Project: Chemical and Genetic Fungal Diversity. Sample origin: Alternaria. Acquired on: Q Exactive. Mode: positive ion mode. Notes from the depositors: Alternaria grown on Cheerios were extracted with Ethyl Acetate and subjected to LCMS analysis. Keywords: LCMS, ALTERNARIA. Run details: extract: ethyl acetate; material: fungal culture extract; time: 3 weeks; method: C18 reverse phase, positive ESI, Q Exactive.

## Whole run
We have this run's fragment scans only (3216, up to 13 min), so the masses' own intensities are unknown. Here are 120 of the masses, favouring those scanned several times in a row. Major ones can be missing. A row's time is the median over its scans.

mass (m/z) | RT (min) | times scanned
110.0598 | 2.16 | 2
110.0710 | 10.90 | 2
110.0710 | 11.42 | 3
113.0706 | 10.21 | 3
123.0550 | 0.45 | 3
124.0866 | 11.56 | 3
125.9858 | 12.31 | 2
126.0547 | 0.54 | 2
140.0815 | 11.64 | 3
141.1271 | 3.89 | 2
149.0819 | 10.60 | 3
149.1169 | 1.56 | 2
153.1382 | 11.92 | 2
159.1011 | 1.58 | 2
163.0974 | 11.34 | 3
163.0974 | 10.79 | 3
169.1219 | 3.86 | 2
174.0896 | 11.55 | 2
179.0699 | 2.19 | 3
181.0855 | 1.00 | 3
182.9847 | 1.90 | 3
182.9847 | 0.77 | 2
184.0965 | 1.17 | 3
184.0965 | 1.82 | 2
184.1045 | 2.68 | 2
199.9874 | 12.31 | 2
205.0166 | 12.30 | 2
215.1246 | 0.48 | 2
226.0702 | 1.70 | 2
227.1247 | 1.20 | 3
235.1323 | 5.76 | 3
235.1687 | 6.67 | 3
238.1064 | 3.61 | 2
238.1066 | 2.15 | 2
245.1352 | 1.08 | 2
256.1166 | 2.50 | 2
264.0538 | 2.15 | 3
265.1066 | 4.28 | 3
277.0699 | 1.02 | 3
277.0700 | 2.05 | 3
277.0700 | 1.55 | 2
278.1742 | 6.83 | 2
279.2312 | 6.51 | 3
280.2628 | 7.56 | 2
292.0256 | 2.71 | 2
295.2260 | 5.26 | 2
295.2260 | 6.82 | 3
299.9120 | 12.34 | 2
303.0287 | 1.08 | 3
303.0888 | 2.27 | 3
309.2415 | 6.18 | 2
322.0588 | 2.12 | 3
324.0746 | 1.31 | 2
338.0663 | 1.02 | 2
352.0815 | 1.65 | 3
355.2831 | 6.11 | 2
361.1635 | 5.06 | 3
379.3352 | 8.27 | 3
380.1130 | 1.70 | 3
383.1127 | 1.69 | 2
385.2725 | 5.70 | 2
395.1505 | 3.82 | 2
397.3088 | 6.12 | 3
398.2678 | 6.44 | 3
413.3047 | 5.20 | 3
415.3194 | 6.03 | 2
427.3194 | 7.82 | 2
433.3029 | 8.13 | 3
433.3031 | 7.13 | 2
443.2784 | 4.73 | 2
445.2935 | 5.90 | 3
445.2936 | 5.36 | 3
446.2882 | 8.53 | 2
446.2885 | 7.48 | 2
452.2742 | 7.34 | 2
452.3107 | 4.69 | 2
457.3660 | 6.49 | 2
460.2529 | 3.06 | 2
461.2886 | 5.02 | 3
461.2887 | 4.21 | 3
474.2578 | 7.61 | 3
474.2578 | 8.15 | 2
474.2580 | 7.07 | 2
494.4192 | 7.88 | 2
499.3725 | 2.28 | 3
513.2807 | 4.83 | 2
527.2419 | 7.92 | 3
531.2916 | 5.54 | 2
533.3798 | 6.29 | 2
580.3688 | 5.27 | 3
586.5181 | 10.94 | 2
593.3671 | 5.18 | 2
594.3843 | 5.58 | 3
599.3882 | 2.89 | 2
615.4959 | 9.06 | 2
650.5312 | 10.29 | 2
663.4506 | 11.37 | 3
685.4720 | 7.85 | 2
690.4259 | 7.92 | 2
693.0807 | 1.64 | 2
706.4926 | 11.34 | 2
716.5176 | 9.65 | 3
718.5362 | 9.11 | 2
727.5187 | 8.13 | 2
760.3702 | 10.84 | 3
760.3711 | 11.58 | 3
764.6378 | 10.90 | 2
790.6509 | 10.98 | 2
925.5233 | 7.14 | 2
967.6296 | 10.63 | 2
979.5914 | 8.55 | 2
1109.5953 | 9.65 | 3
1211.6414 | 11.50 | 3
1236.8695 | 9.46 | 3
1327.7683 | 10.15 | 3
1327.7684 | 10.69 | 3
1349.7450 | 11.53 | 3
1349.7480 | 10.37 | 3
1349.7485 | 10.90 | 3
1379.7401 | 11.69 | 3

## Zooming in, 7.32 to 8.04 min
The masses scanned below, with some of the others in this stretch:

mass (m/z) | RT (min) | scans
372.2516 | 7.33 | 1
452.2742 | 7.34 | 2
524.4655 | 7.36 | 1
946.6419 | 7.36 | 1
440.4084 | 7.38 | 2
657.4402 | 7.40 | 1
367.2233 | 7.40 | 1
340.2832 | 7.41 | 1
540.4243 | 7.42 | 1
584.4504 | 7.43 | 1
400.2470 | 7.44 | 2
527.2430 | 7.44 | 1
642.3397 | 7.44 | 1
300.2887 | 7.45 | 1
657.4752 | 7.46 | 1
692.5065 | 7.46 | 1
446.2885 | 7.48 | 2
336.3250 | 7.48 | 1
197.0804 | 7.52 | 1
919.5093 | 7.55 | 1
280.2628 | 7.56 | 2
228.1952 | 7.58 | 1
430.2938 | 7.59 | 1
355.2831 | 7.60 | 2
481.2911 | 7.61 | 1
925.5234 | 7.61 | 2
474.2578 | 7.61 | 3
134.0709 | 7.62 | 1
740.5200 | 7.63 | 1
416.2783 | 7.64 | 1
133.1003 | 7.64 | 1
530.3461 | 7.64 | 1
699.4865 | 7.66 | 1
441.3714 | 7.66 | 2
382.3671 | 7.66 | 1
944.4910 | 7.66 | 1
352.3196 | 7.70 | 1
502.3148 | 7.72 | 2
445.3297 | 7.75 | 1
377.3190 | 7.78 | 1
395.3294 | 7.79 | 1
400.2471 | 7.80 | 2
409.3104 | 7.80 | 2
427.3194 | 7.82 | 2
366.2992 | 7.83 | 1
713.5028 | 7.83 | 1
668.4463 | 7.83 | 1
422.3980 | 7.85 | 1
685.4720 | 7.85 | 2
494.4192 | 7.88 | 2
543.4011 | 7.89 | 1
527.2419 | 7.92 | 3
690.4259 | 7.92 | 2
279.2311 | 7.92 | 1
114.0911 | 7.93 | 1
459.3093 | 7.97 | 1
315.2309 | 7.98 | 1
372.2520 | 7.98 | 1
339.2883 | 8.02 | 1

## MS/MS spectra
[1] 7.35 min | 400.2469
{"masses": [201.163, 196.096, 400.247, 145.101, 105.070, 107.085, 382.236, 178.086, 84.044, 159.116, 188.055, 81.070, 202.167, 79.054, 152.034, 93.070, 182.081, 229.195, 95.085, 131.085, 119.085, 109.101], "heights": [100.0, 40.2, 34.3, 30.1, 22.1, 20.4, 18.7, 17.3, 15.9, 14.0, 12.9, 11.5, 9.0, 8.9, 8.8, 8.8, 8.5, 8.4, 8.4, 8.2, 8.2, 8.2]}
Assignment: [M+H]+ of C24H33NO4. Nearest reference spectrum Altersetin, CC=CC=CC1C=CC2CC(C)CCC2C1(C)C(O)=C1C(=O)C(C(C)O)N=C1O; the fit is partial, so an isomer is as likely. The spectrum does not separate it from CC=CC=CC1C=CC2CC(C)CCC2C1(C)C(=O)c1c(O)[nH]c(C(C)O)c1O.

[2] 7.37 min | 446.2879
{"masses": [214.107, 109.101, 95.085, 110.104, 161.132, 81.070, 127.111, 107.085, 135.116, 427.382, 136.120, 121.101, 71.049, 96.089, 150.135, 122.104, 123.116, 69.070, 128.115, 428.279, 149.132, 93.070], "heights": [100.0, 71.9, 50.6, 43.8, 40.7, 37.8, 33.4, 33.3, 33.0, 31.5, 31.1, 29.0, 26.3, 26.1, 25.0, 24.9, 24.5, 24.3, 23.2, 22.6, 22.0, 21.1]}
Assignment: Ion formula C26H40NO5+; adduct and structure open.

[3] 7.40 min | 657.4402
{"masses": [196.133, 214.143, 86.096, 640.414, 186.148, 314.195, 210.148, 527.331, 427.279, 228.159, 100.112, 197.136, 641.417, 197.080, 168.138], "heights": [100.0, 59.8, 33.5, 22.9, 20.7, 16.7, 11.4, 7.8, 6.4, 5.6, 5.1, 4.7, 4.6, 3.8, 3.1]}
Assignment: Likely formula C33H57N3O9 ([M+NH4]+, ion C33H61N4O9+). Class: Peptidomimetics.
Chance of each structure for C33H57N3O9 [M+NH4]+: Enniatin B, CC(C)C1OC(=O)C(C(C)C)N(C)C(=O)C(C(C)C)OC(=O)C(C(C)C)N(C)C(=O)C(C(C)C)OC(=O)C(C(C)C)N(C)C1=O, p=13%; CCC(C)C1C(=O)OC(C(C)C)C(=O)N(C)C(C(C)C)C(=O)OC(C(C)C)C(=O)N(C)C(CC)C(=O)OC(C(C)C)C(=O)N1C (in silico), p=4%; CCC(C)C1C(=O)OC(C(C)C)C(=O)N(C)C(C(C)CC)C(=O)OC(C(C)C)C(=O)N(C)C(C)C(=O)OC(C(C)C)C(=O)N1C, p=4%; not listed, p=79%

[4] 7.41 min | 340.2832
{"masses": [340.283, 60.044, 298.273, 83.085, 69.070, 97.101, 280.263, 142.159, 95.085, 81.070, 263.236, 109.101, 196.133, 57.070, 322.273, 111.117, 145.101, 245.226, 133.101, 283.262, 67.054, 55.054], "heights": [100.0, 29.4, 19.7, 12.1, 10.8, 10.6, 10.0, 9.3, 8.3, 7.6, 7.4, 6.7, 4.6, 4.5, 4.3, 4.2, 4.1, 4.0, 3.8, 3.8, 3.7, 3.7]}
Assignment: Likely formula C20H37NO3 ([M+H]+, ion C20H38NO3+).

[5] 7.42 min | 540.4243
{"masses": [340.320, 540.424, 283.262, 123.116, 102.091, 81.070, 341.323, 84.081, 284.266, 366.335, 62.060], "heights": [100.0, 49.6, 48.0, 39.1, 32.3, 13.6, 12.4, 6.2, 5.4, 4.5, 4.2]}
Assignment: Ion formula C31H58NO6+; adduct and structure open.

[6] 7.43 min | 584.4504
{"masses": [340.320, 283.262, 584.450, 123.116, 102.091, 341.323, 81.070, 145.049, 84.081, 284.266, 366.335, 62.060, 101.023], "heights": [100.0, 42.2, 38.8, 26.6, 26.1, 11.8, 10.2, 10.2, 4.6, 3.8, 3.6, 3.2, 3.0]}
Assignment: Ion formula C33H62NO7+; adduct and structure open.

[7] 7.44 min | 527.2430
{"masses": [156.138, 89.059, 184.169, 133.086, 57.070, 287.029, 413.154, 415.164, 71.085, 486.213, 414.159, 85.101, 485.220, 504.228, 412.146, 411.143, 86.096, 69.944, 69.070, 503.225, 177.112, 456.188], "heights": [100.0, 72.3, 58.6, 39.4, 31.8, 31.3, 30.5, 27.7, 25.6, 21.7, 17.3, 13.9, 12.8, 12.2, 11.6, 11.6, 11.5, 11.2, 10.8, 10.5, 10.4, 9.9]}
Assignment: Low-mass fragments fit 156.138 C9H18NO+, 133.086 C6H13O3+, 89.059 C4H9O2+, 71.085 C5H11+, 57.070 C4H9+. Often a marker: 133.086 (polyethylene glycol unit), 89.059 (polyethylene glycol unit); isomers are possible. Formula candidates: C21H39N2O13+ 0.30.

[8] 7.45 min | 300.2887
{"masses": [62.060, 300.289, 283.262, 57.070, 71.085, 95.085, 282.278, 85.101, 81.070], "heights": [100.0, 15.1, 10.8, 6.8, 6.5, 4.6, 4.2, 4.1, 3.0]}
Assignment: Neutral formula C18H37NO2 ([M+H]+); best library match Palmitoylethanolamide, SMILES CCCCCCCCCCCCCCCC(=O)NCCO. Branching and double-bond position are not determined by this spectrum.

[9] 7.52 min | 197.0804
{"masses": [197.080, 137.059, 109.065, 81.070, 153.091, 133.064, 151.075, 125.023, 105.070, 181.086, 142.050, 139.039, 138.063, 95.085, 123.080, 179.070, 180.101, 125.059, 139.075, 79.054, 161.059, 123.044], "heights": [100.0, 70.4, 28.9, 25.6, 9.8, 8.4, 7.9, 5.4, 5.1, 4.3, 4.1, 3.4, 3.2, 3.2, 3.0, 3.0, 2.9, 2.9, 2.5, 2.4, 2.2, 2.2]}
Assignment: Ion formula C10H13O4+; adduct and structure open.

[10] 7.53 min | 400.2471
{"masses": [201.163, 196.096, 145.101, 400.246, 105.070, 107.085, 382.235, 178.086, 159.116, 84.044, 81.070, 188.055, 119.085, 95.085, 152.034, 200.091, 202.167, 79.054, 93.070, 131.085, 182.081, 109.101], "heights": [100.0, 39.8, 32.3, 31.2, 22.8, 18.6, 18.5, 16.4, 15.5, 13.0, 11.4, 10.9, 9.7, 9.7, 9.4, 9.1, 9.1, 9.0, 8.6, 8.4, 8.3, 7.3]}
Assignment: [M+H]+ of C24H33NO4. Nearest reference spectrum Altersetin, CC=CC=CC1C=CC2CC(C)CCC2C1(C)C(O)=C1C(=O)C(C(C)O)N=C1O; the fit is partial, so an isomer is as likely. Alternative with the same formula: CC=CC=CC1C=CC2CC(C)CCC2C1(C)C(=O)c1c(O)[nH]c(C(C)O)c1O.

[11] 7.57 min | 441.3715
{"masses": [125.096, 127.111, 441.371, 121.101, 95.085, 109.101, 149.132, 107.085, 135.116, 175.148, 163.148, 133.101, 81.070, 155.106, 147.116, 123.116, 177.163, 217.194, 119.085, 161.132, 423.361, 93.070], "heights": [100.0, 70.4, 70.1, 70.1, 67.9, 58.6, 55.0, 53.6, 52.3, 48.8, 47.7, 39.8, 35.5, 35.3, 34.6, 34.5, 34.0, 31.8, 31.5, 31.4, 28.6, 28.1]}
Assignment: Ion formula C30H49O2+; adduct and structure open.

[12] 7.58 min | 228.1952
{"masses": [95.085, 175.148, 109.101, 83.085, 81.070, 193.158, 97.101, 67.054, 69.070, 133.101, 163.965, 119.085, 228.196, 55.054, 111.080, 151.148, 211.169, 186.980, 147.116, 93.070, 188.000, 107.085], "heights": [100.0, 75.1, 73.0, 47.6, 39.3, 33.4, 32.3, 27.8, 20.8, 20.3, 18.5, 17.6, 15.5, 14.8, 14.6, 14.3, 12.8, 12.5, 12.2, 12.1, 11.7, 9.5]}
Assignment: Ion formula C13H26NO2+; adduct and structure open.

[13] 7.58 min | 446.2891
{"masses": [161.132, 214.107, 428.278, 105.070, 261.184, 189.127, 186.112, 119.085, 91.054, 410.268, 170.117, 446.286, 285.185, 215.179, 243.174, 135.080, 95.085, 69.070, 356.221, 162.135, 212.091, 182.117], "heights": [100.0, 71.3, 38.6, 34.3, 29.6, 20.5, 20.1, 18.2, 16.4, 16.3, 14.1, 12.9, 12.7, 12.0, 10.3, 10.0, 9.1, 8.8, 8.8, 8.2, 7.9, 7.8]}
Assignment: Level 3: related to the [M+H]+ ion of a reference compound, CCC(C)c1c(O)c(C(=O)C2C3C(C)CC(C)CC3C=CC2C2(C)OC2C)c(O)n1C, with +O (+15.9949 Da). Formula C26H39NO5, [M+H]+. Treat the relationship as a lead only.

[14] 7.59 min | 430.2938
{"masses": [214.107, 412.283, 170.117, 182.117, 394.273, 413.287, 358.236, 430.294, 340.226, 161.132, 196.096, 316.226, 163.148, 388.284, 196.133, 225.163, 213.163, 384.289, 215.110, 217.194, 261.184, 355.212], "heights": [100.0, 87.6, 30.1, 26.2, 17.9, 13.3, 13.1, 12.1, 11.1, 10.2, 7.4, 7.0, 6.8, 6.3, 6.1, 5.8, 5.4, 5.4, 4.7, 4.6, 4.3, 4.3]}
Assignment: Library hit: CCC(C)c1c(O)c(C(=O)C2C3C(C)CC(C)CC3C=CC2C2(C)OC2C)c(O)n1C; C26H39NO4; [M+H]+.

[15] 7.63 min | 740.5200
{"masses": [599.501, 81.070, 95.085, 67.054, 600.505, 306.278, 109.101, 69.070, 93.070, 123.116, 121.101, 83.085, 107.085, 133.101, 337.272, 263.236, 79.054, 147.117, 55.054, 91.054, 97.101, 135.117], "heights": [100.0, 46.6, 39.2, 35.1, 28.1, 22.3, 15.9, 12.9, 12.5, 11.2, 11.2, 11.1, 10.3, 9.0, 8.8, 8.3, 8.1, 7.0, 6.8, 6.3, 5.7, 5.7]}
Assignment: PE 36:4, C41H74NO8P, [M+H]+; phosphatidylethanolamine by its class-specific fragments.

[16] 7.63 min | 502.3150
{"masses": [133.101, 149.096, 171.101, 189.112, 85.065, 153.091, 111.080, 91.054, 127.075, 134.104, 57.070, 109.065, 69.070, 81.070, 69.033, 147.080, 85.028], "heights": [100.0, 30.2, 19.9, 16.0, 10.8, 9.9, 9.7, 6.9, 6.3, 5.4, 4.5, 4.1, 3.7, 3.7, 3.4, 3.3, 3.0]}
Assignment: C29H40O6, [M+NH4]+: CCCc1ccc(C2OC(C(O)CO)C3OC(c4ccc(CCC)cc4)OC(CCC)C3O2)cc1 or an isomer (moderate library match).

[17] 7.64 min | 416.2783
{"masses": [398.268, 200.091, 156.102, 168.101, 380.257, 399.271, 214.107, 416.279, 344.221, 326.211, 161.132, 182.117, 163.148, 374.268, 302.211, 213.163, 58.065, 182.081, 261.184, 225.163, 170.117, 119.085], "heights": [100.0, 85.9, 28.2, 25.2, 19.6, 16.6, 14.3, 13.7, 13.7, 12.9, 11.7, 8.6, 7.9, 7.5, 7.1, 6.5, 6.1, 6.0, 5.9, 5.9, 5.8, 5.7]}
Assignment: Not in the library, but it fragments like a known compound (CCC(C)c1c(O)c(C(=O)C2C3C(C)CC(C)CC3C=CC2C2(C)OC2C)c(O)n1C) offset by -14.0157 = -CH2. Formula C25H37NO4, [M+H]+. Most simply one CH2 fewer (demethylated form or lower homolog), position undetermined. The link is tentative.

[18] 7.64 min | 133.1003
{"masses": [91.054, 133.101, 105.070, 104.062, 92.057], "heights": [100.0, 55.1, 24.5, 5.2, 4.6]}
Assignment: Ion formula C10H13+; adduct and structure open. Possibly formed in the source.

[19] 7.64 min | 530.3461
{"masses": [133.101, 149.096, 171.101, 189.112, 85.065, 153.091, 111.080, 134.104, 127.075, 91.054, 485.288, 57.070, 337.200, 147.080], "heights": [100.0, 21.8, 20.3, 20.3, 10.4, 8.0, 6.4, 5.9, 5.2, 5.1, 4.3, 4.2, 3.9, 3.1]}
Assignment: Ion formula C31H48NO6+; adduct and structure open.

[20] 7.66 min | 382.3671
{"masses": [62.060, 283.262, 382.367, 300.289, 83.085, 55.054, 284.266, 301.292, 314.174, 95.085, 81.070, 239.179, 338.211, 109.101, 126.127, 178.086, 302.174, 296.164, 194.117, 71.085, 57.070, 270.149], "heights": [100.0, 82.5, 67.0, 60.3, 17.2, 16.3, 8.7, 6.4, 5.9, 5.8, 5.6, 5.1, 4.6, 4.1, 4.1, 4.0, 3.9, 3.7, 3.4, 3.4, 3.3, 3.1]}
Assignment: Lipid: NAE 22:1 (C24H47NO2, [M+H]+).

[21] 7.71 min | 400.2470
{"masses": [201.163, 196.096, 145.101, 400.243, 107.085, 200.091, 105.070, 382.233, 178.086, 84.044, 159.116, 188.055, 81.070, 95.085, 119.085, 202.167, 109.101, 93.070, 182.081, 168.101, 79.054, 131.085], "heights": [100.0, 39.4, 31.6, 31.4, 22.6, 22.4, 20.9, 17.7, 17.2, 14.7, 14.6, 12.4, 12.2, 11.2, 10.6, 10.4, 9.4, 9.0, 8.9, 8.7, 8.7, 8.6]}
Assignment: C24H33NO4, [M+H]+: Altersetin or an isomer (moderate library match). CC=CC=CC1C=CC2CC(C)CCC2C1(C)C(O)=C1C(=O)C(C(C)O)N=C1O Ambiguous: CC=CC=CC1C=CC2CC(C)CCC2C1(C)C(=O)c1c(O)[nH]c(C(C)O)c1O fits too.

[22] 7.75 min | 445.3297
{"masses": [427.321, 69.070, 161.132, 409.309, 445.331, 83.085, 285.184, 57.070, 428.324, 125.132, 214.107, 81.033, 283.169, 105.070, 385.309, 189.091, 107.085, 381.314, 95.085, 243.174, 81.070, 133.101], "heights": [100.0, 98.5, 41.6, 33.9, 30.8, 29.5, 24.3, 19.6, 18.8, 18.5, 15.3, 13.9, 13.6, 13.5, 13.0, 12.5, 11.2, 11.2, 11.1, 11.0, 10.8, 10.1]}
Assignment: Ion formula C28H45O4+; adduct and structure open.

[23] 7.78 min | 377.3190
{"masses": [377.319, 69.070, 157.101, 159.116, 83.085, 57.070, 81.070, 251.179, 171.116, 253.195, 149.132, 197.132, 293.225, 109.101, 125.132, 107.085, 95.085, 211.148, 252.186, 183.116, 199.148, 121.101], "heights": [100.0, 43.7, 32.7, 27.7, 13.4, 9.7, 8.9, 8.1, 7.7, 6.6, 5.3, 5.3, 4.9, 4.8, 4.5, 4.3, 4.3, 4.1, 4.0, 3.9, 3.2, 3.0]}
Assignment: Ion formula C28H41+; adduct and structure open.
Chance of each structure for C28H44O2 [M+H-2H2O]+: CC1=C(C=CC2=CCCC3(C)C2CCC3C(C)C=CC(C)C(C)C)CC(O)CC1O, p=6%; CC(C)C(C)C=CC(C)C1CCC2C3=C(CCC21C)C1(C)CCC(O)CC1(O)C=C3 (in silico), p=5%; not listed, p=89%

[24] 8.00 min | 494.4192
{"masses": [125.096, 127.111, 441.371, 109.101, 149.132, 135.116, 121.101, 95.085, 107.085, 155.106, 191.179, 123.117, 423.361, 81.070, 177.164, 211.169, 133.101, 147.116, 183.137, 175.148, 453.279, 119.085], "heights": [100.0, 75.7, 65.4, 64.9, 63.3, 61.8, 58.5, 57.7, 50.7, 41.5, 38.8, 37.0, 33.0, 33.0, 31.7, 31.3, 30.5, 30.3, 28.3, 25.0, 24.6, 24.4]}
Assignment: Ion formula C30H56NO4+; adduct and structure open.

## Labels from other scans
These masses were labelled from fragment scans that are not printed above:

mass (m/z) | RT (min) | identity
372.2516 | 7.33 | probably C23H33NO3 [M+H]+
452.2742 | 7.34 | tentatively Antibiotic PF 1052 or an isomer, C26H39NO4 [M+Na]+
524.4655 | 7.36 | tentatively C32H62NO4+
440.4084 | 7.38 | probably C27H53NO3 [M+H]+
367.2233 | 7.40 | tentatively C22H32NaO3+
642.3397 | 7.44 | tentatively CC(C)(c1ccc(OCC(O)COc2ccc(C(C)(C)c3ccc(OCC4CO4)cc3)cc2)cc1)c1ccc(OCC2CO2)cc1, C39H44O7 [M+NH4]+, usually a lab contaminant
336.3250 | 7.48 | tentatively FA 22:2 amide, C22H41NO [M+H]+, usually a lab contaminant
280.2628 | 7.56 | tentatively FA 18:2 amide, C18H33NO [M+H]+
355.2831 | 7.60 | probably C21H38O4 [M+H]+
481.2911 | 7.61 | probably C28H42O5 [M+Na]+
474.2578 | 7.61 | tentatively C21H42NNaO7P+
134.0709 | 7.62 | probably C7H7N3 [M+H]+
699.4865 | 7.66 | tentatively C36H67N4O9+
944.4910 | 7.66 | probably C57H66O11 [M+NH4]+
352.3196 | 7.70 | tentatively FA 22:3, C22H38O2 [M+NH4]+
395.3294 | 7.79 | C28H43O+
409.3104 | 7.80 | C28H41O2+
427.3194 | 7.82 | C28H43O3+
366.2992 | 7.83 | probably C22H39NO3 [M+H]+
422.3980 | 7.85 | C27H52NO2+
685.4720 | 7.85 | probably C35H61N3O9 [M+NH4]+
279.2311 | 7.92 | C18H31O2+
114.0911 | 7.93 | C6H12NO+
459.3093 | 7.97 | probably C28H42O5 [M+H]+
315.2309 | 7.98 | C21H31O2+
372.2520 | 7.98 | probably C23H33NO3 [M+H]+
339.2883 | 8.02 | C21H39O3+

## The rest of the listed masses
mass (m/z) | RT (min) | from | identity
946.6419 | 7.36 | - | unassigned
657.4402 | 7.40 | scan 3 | probably C33H57N3O9 [M+NH4]+
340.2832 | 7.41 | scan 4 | probably C20H37NO3 [M+H]+
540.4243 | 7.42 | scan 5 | C31H58NO6+
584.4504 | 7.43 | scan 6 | C33H62NO7+
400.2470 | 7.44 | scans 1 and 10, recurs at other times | tentatively Altersetin or an isomer, C24H33NO4 [M+H]+ (perhaps background, or a peak's tail)
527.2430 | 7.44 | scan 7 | unassigned
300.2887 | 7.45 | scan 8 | putatively Palmitoylethanolamide or an isomer, C18H37NO2 [M+H]+
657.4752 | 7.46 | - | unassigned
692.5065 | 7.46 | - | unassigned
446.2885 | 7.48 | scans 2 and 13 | probably C26H39NO5 [M+H]+
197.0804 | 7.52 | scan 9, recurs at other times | C10H13O4+ (perhaps background, or a peak's tail)
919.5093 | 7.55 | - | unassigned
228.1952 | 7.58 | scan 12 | C13H26NO2+
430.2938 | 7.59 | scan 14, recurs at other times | putatively CCC(C)c1c(O)c(C(=O)C2C3C(C)CC(C)CC3C=CC2C2(C)OC2C)c(O)n1C, C26H39NO4 [M+H]+ (perhaps background, or a peak's tail)
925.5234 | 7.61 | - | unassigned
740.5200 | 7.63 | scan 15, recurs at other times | PE 36:4, C41H74NO8P [M+H]+ (perhaps background, or a peak's tail)
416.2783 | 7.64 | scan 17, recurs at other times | probably C25H37NO4 [M+H]+ (perhaps background, or a peak's tail)
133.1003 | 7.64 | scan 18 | C10H13+
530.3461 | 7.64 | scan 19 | C31H48NO6+
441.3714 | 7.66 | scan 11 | C30H49O2+
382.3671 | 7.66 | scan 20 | NAE 22:1, C24H47NO2 [M+H]+
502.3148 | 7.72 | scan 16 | tentatively CCCc1ccc(C2OC(C(O)CO)C3OC(c4ccc(CCC)cc4)OC(CCC)C3O2)cc1 or an isomer, C29H40O6 [M+NH4]+
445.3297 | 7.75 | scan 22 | C28H45O4+
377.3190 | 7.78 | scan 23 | C28H41+
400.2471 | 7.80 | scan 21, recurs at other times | tentatively Altersetin or an isomer, C24H33NO4 [M+H]+ (perhaps background, or a peak's tail)
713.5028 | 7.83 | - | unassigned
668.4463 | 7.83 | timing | probably [M+H]+ of the molecule that gives 685.4720 (C35H61N3O9)
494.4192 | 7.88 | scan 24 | C30H56NO4+
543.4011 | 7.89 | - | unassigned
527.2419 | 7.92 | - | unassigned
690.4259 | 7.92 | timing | probably [M+Na]+ of the molecule that gives 685.4720 (C35H61N3O9)

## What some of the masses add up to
- At 7.85 min, 3 masses probably come from one molecule, C35H61N3O9: 685.4720 [M+NH4]+, 668.4463 [M+H]+ and 690.4259 [M+Na]+.